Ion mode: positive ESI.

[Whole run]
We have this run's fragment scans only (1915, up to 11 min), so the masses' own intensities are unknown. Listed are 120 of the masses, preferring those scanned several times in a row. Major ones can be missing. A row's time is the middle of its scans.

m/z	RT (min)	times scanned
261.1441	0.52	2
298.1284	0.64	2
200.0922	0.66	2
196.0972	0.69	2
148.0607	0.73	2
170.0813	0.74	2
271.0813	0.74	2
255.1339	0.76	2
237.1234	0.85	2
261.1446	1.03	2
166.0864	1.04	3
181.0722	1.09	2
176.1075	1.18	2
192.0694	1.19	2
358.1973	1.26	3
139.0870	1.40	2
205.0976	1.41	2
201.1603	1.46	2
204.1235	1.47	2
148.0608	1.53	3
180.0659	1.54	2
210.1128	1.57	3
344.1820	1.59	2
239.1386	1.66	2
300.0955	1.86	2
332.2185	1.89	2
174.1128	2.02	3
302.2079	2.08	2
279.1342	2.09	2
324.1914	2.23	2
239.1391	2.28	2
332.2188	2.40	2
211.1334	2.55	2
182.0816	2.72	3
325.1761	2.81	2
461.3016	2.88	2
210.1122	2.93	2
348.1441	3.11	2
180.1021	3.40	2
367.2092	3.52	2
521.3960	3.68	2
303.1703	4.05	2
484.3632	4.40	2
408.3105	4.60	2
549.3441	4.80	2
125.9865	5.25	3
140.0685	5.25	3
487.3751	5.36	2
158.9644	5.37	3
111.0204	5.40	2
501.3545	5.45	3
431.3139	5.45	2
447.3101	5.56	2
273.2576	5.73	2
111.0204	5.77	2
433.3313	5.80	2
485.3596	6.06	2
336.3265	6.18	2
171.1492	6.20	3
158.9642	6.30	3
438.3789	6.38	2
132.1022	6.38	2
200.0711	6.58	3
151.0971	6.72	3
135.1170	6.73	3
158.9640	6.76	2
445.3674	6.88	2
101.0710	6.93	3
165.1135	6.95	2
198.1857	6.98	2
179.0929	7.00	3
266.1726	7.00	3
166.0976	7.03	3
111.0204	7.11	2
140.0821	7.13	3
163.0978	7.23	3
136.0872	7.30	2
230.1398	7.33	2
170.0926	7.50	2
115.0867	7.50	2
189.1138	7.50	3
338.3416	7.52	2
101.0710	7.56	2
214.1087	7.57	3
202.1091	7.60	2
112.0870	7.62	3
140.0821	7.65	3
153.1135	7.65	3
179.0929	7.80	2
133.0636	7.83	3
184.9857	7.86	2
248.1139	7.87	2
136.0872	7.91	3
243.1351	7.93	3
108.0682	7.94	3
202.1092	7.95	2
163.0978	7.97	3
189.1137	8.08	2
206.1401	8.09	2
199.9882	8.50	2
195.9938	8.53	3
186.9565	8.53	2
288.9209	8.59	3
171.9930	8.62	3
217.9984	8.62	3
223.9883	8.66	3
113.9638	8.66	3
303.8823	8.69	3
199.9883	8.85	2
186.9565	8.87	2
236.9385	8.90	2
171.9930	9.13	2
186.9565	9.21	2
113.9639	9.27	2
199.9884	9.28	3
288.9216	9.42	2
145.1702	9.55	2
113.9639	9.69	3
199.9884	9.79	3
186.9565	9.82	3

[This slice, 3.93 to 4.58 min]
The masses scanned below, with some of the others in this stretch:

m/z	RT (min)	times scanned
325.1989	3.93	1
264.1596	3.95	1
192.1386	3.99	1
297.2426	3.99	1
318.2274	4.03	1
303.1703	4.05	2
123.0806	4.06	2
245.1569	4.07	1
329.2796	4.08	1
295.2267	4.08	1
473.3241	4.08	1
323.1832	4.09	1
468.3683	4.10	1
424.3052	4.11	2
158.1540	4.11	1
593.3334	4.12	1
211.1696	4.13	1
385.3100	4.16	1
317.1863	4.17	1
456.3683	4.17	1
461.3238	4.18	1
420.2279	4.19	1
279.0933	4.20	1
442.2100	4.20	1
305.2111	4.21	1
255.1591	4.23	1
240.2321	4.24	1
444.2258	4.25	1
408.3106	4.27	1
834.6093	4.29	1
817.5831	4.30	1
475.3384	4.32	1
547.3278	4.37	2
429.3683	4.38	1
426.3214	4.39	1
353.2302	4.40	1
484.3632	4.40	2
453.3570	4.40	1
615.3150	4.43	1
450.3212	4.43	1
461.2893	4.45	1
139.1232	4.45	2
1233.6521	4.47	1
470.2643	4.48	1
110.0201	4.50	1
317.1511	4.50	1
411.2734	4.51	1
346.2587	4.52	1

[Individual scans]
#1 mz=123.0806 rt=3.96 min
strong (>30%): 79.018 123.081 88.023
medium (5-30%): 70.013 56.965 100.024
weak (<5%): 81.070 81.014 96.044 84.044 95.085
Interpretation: C8H11O+; most likely C8H10O as [M+H]+. No structure assigned.
Peak formulas, by exact mass: m/z 123.081 C8H11O+ precursor; m/z 81.070 C6H9+ (C2H2O lost); m/z 79.018 C5H3O+ (C3H8 lost)

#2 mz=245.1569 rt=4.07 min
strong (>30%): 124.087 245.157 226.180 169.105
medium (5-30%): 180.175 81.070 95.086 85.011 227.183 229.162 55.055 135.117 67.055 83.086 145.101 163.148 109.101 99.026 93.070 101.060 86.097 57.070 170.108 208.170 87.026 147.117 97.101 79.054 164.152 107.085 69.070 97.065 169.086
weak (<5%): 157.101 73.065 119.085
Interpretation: Low-mass fragments fit 109.101 C8H13+, 101.060 C5H9O2+, 97.101 C7H13+, 97.065 C6H9O+, 95.086 C7H11+, 86.097 C5H12N+, 83.086 C6H11+, 81.070 C6H9+, 69.070 C5H9+, 67.055 C5H7+, 57.070 C4H9+, 55.055 C4H7+.

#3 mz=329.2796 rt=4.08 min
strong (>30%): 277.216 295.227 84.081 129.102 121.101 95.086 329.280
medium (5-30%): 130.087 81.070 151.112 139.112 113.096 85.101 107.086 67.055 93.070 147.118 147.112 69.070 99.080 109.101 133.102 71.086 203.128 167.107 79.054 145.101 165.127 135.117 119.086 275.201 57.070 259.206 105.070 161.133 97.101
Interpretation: Ion formula probably C18H37N2O3+. Class: Carboxylic acids and derivatives. A better scan would help confirm this.
Peak formulas, by exact mass: m/z 329.280 C18H37N2O3+ precursor; m/z 167.107 C10H15O2+; m/z 165.127 C11H17O+; m/z 161.133 C12H17+; m/z 151.112 C10H15O+; m/z 145.101 C11H13+; m/z 139.112 C9H15O+; m/z 135.117 C10H15+; m/z 133.102 C10H13+; m/z 130.087 C6H12NO2+; m/z 129.102 C6H13N2O+; m/z 121.101 C9H13+; m/z 119.086 C9H11+; m/z 113.096 C7H13O+; m/z 109.101 C8H13+; m/z 107.086 C8H11+; m/z 105.070 C8H9+; m/z 99.080 C6H11O+; m/z 97.101 C7H13+; m/z 95.086 C7H11+; m/z 93.070 C7H9+; m/z 85.101 C6H13+; m/z 84.081 C5H10N+; m/z 81.070 C6H9+; m/z 79.054 C6H7+; m/z 71.086 C5H11+; m/z 69.070 C5H9+; m/z 67.055 C5H7+; m/z 57.070 C4H9+
Chance of each structure for C18H36N2O3 [M+H]+: 23% Lys-C12:0, CCCCCCCCCCCC(=O)NC(CCCCN)C(=O)O; 4% Lauroyl Lysine, CCCCCCCCCCCC(=O)NCCCCC(N)C(=O)O; 73% something else

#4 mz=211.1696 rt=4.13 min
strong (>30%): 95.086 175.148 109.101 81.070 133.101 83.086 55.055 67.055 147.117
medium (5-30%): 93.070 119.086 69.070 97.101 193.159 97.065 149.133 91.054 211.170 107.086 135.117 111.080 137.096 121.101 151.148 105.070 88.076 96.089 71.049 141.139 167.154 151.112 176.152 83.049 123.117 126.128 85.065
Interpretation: Probably FA 13:1;O, C13H24O3, as [M+H-H2O]+.
Peak formulas, by exact mass: m/z 211.170 C13H23O2+ precursor; m/z 193.159 C13H21O+ (H2O lost); m/z 175.148 C13H19+ (2 H2O lost); m/z 151.148 C11H19+ (C2H4O2 lost); m/z 151.112 C10H15O+ (C3H8O lost); m/z 149.133 C11H17+ (C2H6O2 lost); m/z 147.117 C11H15+; m/z 137.096 C9H13O+ (C4H10O lost); m/z 135.117 C10H15+ (C3H8O2 lost); m/z 133.101 C10H13+; m/z 123.117 C9H15+ (C4H8O2 lost); m/z 121.101 C9H13+ (C4H10O2 lost); m/z 111.080 C7H11O+; m/z 109.101 C8H13+; m/z 107.086 C8H11+; m/z 105.070 C8H9+; m/z 97.101 C7H13+; m/z 97.065 C6H9O+; m/z 95.086 C7H11+; m/z 93.070 C7H9+; m/z 91.054 C7H7+; m/z 85.065 C5H9O+; m/z 83.086 C6H11+; m/z 83.049 C5H7O+; m/z 81.070 C6H9+; m/z 71.049 C4H7O+; m/z 69.070 C5H9+; m/z 67.055 C5H7+; m/z 55.055 C4H7+

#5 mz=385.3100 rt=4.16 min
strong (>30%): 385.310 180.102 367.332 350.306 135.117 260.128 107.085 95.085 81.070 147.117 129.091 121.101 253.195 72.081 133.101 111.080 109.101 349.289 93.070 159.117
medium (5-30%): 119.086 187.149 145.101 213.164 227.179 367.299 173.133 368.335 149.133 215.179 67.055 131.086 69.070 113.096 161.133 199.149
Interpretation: Ion formula C26H41O2+; adduct and structure open.
Peak formulas, by exact mass: m/z 385.310 C26H41O2+ precursor; m/z 367.299 C26H39O+ (H2O lost); m/z 349.289 C26H37+ (2 H2O lost); m/z 253.195 C19H25+; m/z 227.179 C17H23+; m/z 215.179 C16H23+; m/z 213.164 C16H21+; m/z 199.149 C15H19+; m/z 187.149 C14H19+; m/z 173.133 C13H17+; m/z 161.133 C12H17+; m/z 159.117 C12H15+; m/z 149.133 C11H17+; m/z 147.117 C11H15+; m/z 145.101 C11H13+; m/z 135.117 C10H15+; m/z 133.101 C10H13+; m/z 131.086 C10H11+; m/z 129.091 C7H13O2+; m/z 121.101 C9H13+; m/z 119.086 C9H11+; m/z 113.096 C7H13O+; m/z 111.080 C7H11O+; m/z 109.101 C8H13+; m/z 107.085 C8H11+; m/z 95.085 C7H11+; m/z 93.070 C7H9+; m/z 81.070 C6H9+; m/z 69.070 C5H9+; m/z 67.055 C5H7+

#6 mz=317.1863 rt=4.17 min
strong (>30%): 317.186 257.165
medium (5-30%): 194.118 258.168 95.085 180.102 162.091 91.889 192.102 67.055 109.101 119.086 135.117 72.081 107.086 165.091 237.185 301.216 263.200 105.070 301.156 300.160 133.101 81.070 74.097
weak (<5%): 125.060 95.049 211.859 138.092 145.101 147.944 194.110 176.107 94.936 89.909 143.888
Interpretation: Ion formula probably C18H25N2O3+.
Peak formulas, by exact mass: m/z 317.186 C18H25N2O3+ precursor; m/z 301.156 C17H21N2O3+ (CH4 lost); m/z 300.160 C18H22NO3+ (NH3 lost); m/z 257.165 C16H21N2O+ (C2H4O2 lost); m/z 194.118 C11H16NO2+; m/z 192.102 C11H14NO2+; m/z 180.102 C10H14NO2+; m/z 176.107 C11H14NO+; m/z 165.091 C10H13O2+; m/z 162.091 C10H12NO+; m/z 145.101 C11H13+; m/z 138.092 C8H12NO+; m/z 135.117 C10H15+; m/z 133.101 C10H13+; m/z 125.060 C7H9O2+; m/z 119.086 C9H11+; m/z 109.101 C8H13+; m/z 107.086 C8H11+; m/z 105.070 C8H9+; m/z 95.085 C7H11+; m/z 95.049 C6H7O+; m/z 81.070 C6H9+; m/z 74.097 C4H12N+; m/z 72.081 C4H10N+; m/z 67.055 C5H7+

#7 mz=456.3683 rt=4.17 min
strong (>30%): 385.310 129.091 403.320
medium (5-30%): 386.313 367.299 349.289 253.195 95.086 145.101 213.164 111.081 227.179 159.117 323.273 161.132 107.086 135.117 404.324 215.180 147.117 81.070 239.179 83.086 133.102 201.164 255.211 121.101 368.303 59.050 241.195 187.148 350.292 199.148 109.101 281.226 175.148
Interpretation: Tentatively CC(O)C(O)CCC(C)C1CCC2C3C(O)CC4CC(O)CCC4(C)C3CC(O)C12C or a related isomer (C26H46O5, [M+NH4]+).
Peak formulas, by exact mass: m/z 403.320 C26H43O3+ (2 H2O + NH3 lost); m/z 385.310 C26H41O2+; m/z 367.299 C26H39O+; m/z 323.273 C24H35+; m/z 241.195 C18H25+; m/z 239.179 C18H23+; m/z 227.179 C17H23+; m/z 215.180 C16H23+; m/z 213.164 C16H21+; m/z 201.164 C15H21+; m/z 199.148 C15H19+; m/z 187.148 C14H19+; m/z 175.148 C13H19+; m/z 161.132 C12H17+; m/z 159.117 C12H15+; m/z 147.117 C11H15+; m/z 145.101 C11H13+; m/z 135.117 C10H15+; m/z 133.102 C10H13+; m/z 129.091 C7H13O2+; m/z 121.101 C9H13+; m/z 111.081 C7H11O+; m/z 109.101 C8H13+; m/z 107.086 C8H11+; m/z 95.086 C7H11+; m/z 83.086 C6H11+; m/z 81.070 C6H9+; m/z 59.050 C3H7O+
Chance of each structure for C26H46O5 [M+NH4]+: 22% CC(O)C(O)CCC(C)C1CCC2C3C(O)CC4CC(O)CCC4(C)C3CC(O)C12C; 13% CC(CCC(O)CCO)C1CCC2C3C(O)CC4CC(O)CCC4(C)C3CC(O)C12C; 65% something else

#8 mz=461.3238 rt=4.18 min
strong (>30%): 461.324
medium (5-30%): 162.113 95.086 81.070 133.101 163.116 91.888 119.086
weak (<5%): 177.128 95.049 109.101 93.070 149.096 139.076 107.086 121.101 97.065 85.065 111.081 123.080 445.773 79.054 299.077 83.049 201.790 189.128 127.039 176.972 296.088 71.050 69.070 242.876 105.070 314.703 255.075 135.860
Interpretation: Appears at about the same time as scan 7, and the two masses fit one molecule, C26H46O5, as [M+NH4]+ there and [M+Na]+ here. So this ion is probably C26H46NaO5+.
Peak formulas, by exact mass: m/z 461.324 C26H46NaO5+ precursor; m/z 189.128 C13H17O+; m/z 177.128 C12H17O+; m/z 149.096 C10H13O+; m/z 139.076 C8H11O2+; m/z 133.101 C10H13+; m/z 127.039 C6H7O3+; m/z 123.080 C8H11O+; m/z 121.101 C9H13+; m/z 119.086 C9H11+; m/z 111.081 C7H11O+; m/z 109.101 C8H13+; m/z 107.086 C8H11+; m/z 105.070 C8H9+; m/z 97.065 C6H9O+; m/z 95.086 C7H11+; m/z 95.049 C6H7O+; m/z 93.070 C7H9+; m/z 85.065 C5H9O+; m/z 83.049 C5H7O+; m/z 81.070 C6H9+; m/z 79.054 C6H7+; m/z 71.050 C4H7O+; m/z 69.070 C5H9+

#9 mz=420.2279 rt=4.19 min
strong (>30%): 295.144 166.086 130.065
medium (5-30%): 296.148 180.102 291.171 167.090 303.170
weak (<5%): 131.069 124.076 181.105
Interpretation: Ion formula probably C25H30N3O3+.
Peak formulas, by exact mass: m/z 303.170 C17H23N2O3+; m/z 295.144 C18H19N2O2+; m/z 291.171 C16H23N2O3+; m/z 180.102 C10H14NO2+; m/z 166.086 C9H12NO2+; m/z 130.065 C9H8N+

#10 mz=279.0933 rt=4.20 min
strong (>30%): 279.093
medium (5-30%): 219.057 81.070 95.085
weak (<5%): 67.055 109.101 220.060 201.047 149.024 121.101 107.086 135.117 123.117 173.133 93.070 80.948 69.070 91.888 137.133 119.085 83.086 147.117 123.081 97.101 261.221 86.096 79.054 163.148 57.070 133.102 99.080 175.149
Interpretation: Ion formula C18H16OP+; adduct and structure open.

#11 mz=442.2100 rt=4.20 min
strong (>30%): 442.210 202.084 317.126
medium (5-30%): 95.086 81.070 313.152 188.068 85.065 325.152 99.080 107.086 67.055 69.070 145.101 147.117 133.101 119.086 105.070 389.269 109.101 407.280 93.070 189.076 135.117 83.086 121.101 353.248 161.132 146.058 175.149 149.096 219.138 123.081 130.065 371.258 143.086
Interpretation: C25H29N3NaO3+; most likely C25H29N3O3 as [M+Na]+. No structure assigned.
Peak formulas, by exact mass: m/z 442.210 C25H29N3NaO3+ precursor; m/z 325.152 C17H22N2NaO3+; m/z 317.126 C18H18N2NaO2+; m/z 313.152 C16H22N2NaO3+; m/z 219.138 C14H19O2+; m/z 202.084 C10H13NNaO2+; m/z 189.076 C9H12NNaO2+•; m/z 188.068 C9H11NNaO2+; m/z 175.149 C13H19+; m/z 161.132 C12H17+; m/z 149.096 C10H13O+; m/z 147.117 C11H15+; m/z 146.058 C7H9NNaO+; m/z 145.101 C11H13+; m/z 143.086 C11H11+; m/z 135.117 C10H15+; m/z 133.101 C10H13+; m/z 130.065 C9H8N+; m/z 123.081 C8H11O+; m/z 121.101 C9H13+; m/z 119.086 C9H11+; m/z 109.101 C8H13+; m/z 107.086 C8H11+; m/z 105.070 C8H9+; m/z 99.080 C6H11O+; m/z 95.086 C7H11+; m/z 93.070 C7H9+; m/z 85.065 C5H9O+; m/z 83.086 C6H11+; m/z 81.070 C6H9+; m/z 69.070 C5H9+; m/z 67.055 C5H7+

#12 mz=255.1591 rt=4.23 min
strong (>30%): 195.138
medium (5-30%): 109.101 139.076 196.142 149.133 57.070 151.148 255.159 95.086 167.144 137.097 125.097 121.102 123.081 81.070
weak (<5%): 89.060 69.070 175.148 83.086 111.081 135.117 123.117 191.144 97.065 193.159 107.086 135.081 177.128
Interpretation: C14H23O4+; most likely C14H22O4 as [M+H]+. No structure assigned.
Peak formulas, by exact mass: m/z 255.159 C14H23O4+ precursor; m/z 195.138 C12H19O2+ (C2H4O2 lost); m/z 175.148 C13H19+ (CH4O4 lost); m/z 167.144 C11H19O+ (C3H4O3 lost); m/z 151.148 C11H19+; m/z 149.133 C11H17+; m/z 139.076 C8H11O2+; m/z 137.097 C9H13O+; m/z 125.097 C8H13O+; m/z 123.081 C8H11O+; m/z 121.102 C9H13+; m/z 109.101 C8H13+; m/z 95.086 C7H11+; m/z 83.086 C6H11+; m/z 81.070 C6H9+; m/z 69.070 C5H9+; m/z 57.070 C4H9+

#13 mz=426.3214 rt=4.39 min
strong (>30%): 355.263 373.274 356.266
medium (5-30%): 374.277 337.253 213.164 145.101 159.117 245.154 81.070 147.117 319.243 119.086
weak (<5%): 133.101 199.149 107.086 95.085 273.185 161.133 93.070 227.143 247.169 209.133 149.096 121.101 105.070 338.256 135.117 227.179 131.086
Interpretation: [M+NH4]+, C24H40O5, C12CC(O)CCC1(C)C1CC(O)C3(C)C(C(C)CCC(=O)O)CCC3C1C(O)C2, cholic acid [level 2]. Belongs to Lipids and lipid-like molecules > Steroids and steroid derivatives.
Peak formulas, by exact mass: m/z 373.274 C24H37O3+ (2 H2O + NH3 lost); m/z 355.263 C24H35O2+; m/z 337.253 C24H33O+; m/z 227.179 C17H23+; m/z 227.143 C16H19O+; m/z 213.164 C16H21+; m/z 209.133 C16H17+; m/z 199.149 C15H19+; m/z 161.133 C12H17+; m/z 159.117 C12H15+; m/z 147.117 C11H15+; m/z 145.101 C11H13+; m/z 135.117 C10H15+; m/z 133.101 C10H13+; m/z 131.086 C10H11+; m/z 121.101 C9H13+; m/z 119.086 C9H11+; m/z 107.086 C8H11+; m/z 105.070 C8H9+; m/z 95.085 C7H11+; m/z 93.070 C7H9+; m/z 81.070 C6H9+

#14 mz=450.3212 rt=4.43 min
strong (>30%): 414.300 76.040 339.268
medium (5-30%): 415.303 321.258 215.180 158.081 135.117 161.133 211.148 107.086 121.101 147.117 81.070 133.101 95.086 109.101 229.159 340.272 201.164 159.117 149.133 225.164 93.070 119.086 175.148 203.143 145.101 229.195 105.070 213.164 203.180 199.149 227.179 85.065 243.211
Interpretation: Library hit: Glycoursodeoxycholic acid; C26H43NO5; [M+H]+; CC(CCC(=O)NCC(=O)O)C1CCC2C3C(O)CC4CC(O)CCC4(C)C3CCC12C. Ambiguous: glycodeoxycholic acid (CC(CCC(=O)NCC(=O)O)C1CCC2C3CCC4CC(O)CCC4(C)C3CC(O)C12C) fits too.
Peak formulas, by exact mass: m/z 414.300 C26H40NO3+ (2 H2O lost); m/z 339.268 C24H35O+; m/z 321.258 C24H33+; m/z 243.211 C18H27+; m/z 229.159 C16H21O+; m/z 227.179 C17H23+; m/z 225.164 C17H21+; m/z 215.180 C16H23+; m/z 213.164 C16H21+; m/z 211.148 C16H19+; m/z 203.180 C15H23+; m/z 203.143 C14H19O+; m/z 201.164 C15H21+; m/z 199.149 C15H19+; m/z 175.148 C13H19+; m/z 161.133 C12H17+; m/z 159.117 C12H15+; m/z 158.081 C7H12NO3+; m/z 149.133 C11H17+; m/z 147.117 C11H15+; m/z 145.101 C11H13+; m/z 135.117 C10H15+; m/z 133.101 C10H13+; m/z 121.101 C9H13+; m/z 119.086 C9H11+; m/z 109.101 C8H13+; m/z 107.086 C8H11+; m/z 105.070 C8H9+; m/z 95.086 C7H11+; m/z 93.070 C7H9+; m/z 85.065 C5H9O+; m/z 81.070 C6H9+; m/z 76.040 C2H6NO2+

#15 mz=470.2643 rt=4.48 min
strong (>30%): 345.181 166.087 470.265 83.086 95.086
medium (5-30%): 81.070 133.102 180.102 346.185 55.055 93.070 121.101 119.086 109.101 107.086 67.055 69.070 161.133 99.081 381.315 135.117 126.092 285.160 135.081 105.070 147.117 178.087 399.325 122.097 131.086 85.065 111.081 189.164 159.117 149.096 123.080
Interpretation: Low-mass fragments fit 161.133 C12H17+, 159.117 C12H15+, 149.096 C10H13O+, 147.117 C11H15+, 135.117 C10H15+, 135.081 C9H11O+, 133.102 C10H13+, 131.086 C10H11+, 126.092 C7H12NO+, 123.080 C8H11O+, 122.097 C8H12N+, 121.101 C9H13+, 119.086 C9H11+, 111.081 C7H11O+, 109.101 C8H13+, 107.086 C8H11+, 105.070 C8H9+, 99.081 C6H11O+, 95.086 C7H11+, 93.070 C7H9+, 85.065 C5H9O+, 83.086 C6H11+, 81.070 C6H9+, 69.070 C5H9+, 67.055 C5H7+, 55.055 C4H7+. Formula candidates: C26H36N3O5+ 0.09.

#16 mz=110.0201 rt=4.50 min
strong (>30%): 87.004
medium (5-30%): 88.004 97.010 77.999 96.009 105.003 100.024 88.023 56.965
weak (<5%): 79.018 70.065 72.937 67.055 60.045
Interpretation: Reads as inorganic or metal-containing ion.

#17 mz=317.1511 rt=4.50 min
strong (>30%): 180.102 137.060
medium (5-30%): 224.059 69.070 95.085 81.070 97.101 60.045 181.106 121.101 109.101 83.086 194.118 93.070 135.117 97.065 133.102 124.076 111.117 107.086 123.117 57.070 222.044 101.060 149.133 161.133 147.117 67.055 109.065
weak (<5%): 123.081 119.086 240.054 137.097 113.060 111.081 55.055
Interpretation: Low-mass fragments fit 161.133 C12H17+, 149.133 C11H17+, 147.117 C11H15+, 137.060 C8H9O2+, 135.117 C10H15+, 133.102 C10H13+, 124.076 C7H10NO+, 123.117 C9H15+, 121.101 C9H13+, 111.117 C8H15+, 109.101 C8H13+, 109.065 C7H9O+, 107.086 C8H11+, 101.060 C5H9O2+, 97.101 C7H13+, 97.065 C6H9O+, 95.085 C7H11+, 93.070 C7H9+, 83.086 C6H11+, 81.070 C6H9+, 69.070 C5H9+, 67.055 C5H7+, 60.045 C2H6NO+, 57.070 C4H9+.

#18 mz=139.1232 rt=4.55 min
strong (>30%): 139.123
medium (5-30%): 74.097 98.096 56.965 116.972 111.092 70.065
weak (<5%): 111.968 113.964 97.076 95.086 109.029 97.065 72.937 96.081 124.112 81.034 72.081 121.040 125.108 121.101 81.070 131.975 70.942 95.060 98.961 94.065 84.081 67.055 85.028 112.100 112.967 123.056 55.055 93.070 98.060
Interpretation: Ion formula probably C8H15N2+. This spectrum alone may not be enough to confirm it.
Peak formulas, by exact mass: m/z 139.123 C8H15N2+ precursor; m/z 125.108 C7H13N2+ (CH2 lost); m/z 111.092 C6H11N2+ (C2H4 lost); m/z 98.096 C6H12N+ (C2H3N lost); m/z 97.076 C5H9N2+ (C3H6 lost); m/z 96.081 C6H10N+ (C2H5N lost); m/z 95.086 C7H11+ (CH4N2 lost); m/z 95.060 C5H7N2+ (C3H8 lost); m/z 94.065 C6H8N+ (C2H7N lost); m/z 93.070 C7H9+ (CH6N2 lost); m/z 84.081 C5H10N+ (C3H5N lost); m/z 81.070 C6H9+ (C2H6N2 lost); m/z 74.097 C4H12N+ (C4H3N lost); m/z 72.081 C4H10N+ (C4H5N lost); m/z 70.065 C4H8N+ (C4H7N lost); m/z 67.055 C5H7+ (C3H8N2 lost); m/z 55.055 C4H7+ (C4H8N2 lost)

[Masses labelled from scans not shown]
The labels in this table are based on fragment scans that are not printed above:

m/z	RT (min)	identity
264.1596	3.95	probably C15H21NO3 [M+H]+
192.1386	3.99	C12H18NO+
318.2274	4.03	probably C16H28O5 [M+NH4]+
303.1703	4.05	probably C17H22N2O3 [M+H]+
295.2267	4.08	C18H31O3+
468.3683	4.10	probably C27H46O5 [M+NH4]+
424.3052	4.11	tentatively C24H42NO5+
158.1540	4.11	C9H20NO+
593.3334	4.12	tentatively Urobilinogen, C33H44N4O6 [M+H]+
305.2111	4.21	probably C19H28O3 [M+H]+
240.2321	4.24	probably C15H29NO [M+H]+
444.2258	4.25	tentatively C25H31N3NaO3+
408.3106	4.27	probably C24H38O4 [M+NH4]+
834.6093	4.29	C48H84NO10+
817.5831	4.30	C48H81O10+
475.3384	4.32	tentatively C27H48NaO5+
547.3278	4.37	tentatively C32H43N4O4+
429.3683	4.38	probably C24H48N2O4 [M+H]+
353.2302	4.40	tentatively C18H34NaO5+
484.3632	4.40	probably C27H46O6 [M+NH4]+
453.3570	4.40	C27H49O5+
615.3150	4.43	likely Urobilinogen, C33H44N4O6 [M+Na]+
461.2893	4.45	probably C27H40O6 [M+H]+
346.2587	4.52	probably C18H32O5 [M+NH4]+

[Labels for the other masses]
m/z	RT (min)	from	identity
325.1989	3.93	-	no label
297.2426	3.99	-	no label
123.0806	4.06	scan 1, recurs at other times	probably C8H10O [M+H]+ (perhaps background, or a peak's tail)
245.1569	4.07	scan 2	no label
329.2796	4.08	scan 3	tentatively C18H37N2O3+
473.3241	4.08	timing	probably [M+Na]+ of the molecule that gives 468.3683 (C27H46O5)
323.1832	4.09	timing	probably [M+Na]+ of the molecule that gives 318.2274 (C16H28O5)
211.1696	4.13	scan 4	likely FA 13:1;O, C13H24O3 [M+H-H2O]+
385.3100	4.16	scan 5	C26H41O2+
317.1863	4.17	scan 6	tentatively C18H25N2O3+
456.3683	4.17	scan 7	tentatively CC(O)C(O)CCC(C)C1CCC2C3C(O)CC4CC(O)CCC4(C)C3CC(O)C12C or an isomer, C26H46O5 [M+NH4]+
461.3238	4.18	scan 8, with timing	probably [M+Na]+ of the molecule that gives 456.3683 (C26H46O5)
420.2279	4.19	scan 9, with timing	probably [M+H]+ of the molecule that gives 442.2100 (C25H29N3O3)
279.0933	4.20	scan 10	probably C18H16OP+
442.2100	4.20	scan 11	probably C25H29N3O3 [M+Na]+
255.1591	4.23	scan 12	probably C14H22O4 [M+H]+
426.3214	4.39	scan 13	putatively cholic acid, C24H40O5 [M+NH4]+
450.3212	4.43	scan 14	putatively Glycoursodeoxycholic acid or an isomer, C26H43NO5 [M+H]+
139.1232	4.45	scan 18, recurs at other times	tentatively C8H15N2+ (perhaps background, or a peak's tail)
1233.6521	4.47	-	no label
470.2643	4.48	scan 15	no label
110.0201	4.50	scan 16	probably an inorganic or metal-containing ion
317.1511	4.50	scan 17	no label
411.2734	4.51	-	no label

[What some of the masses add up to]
- At 4.03 min, 2 masses probably come from one molecule, C16H28O5: 318.2274 [M+NH4]+ and 323.1832 [M+Na]+.
- At 4.10 min, 2 masses probably come from one molecule, C27H46O5: 468.3683 [M+NH4]+ and 473.3241 [M+Na]+.
- At 4.17 min, 2 masses probably come from one molecule, tentatively CC(O)C(O)CCC(C)C1CCC2C3C(O)CC4CC(O)CCC4(C)C3CC(O)C12C or an isomer (C26H46O5): 456.3683 [M+NH4]+ and 461.3238 [M+Na]+.
- At 4.20 min, 2 masses probably come from one molecule, C25H29N3O3: 442.2100 [M+Na]+ and 420.2279 [M+H]+.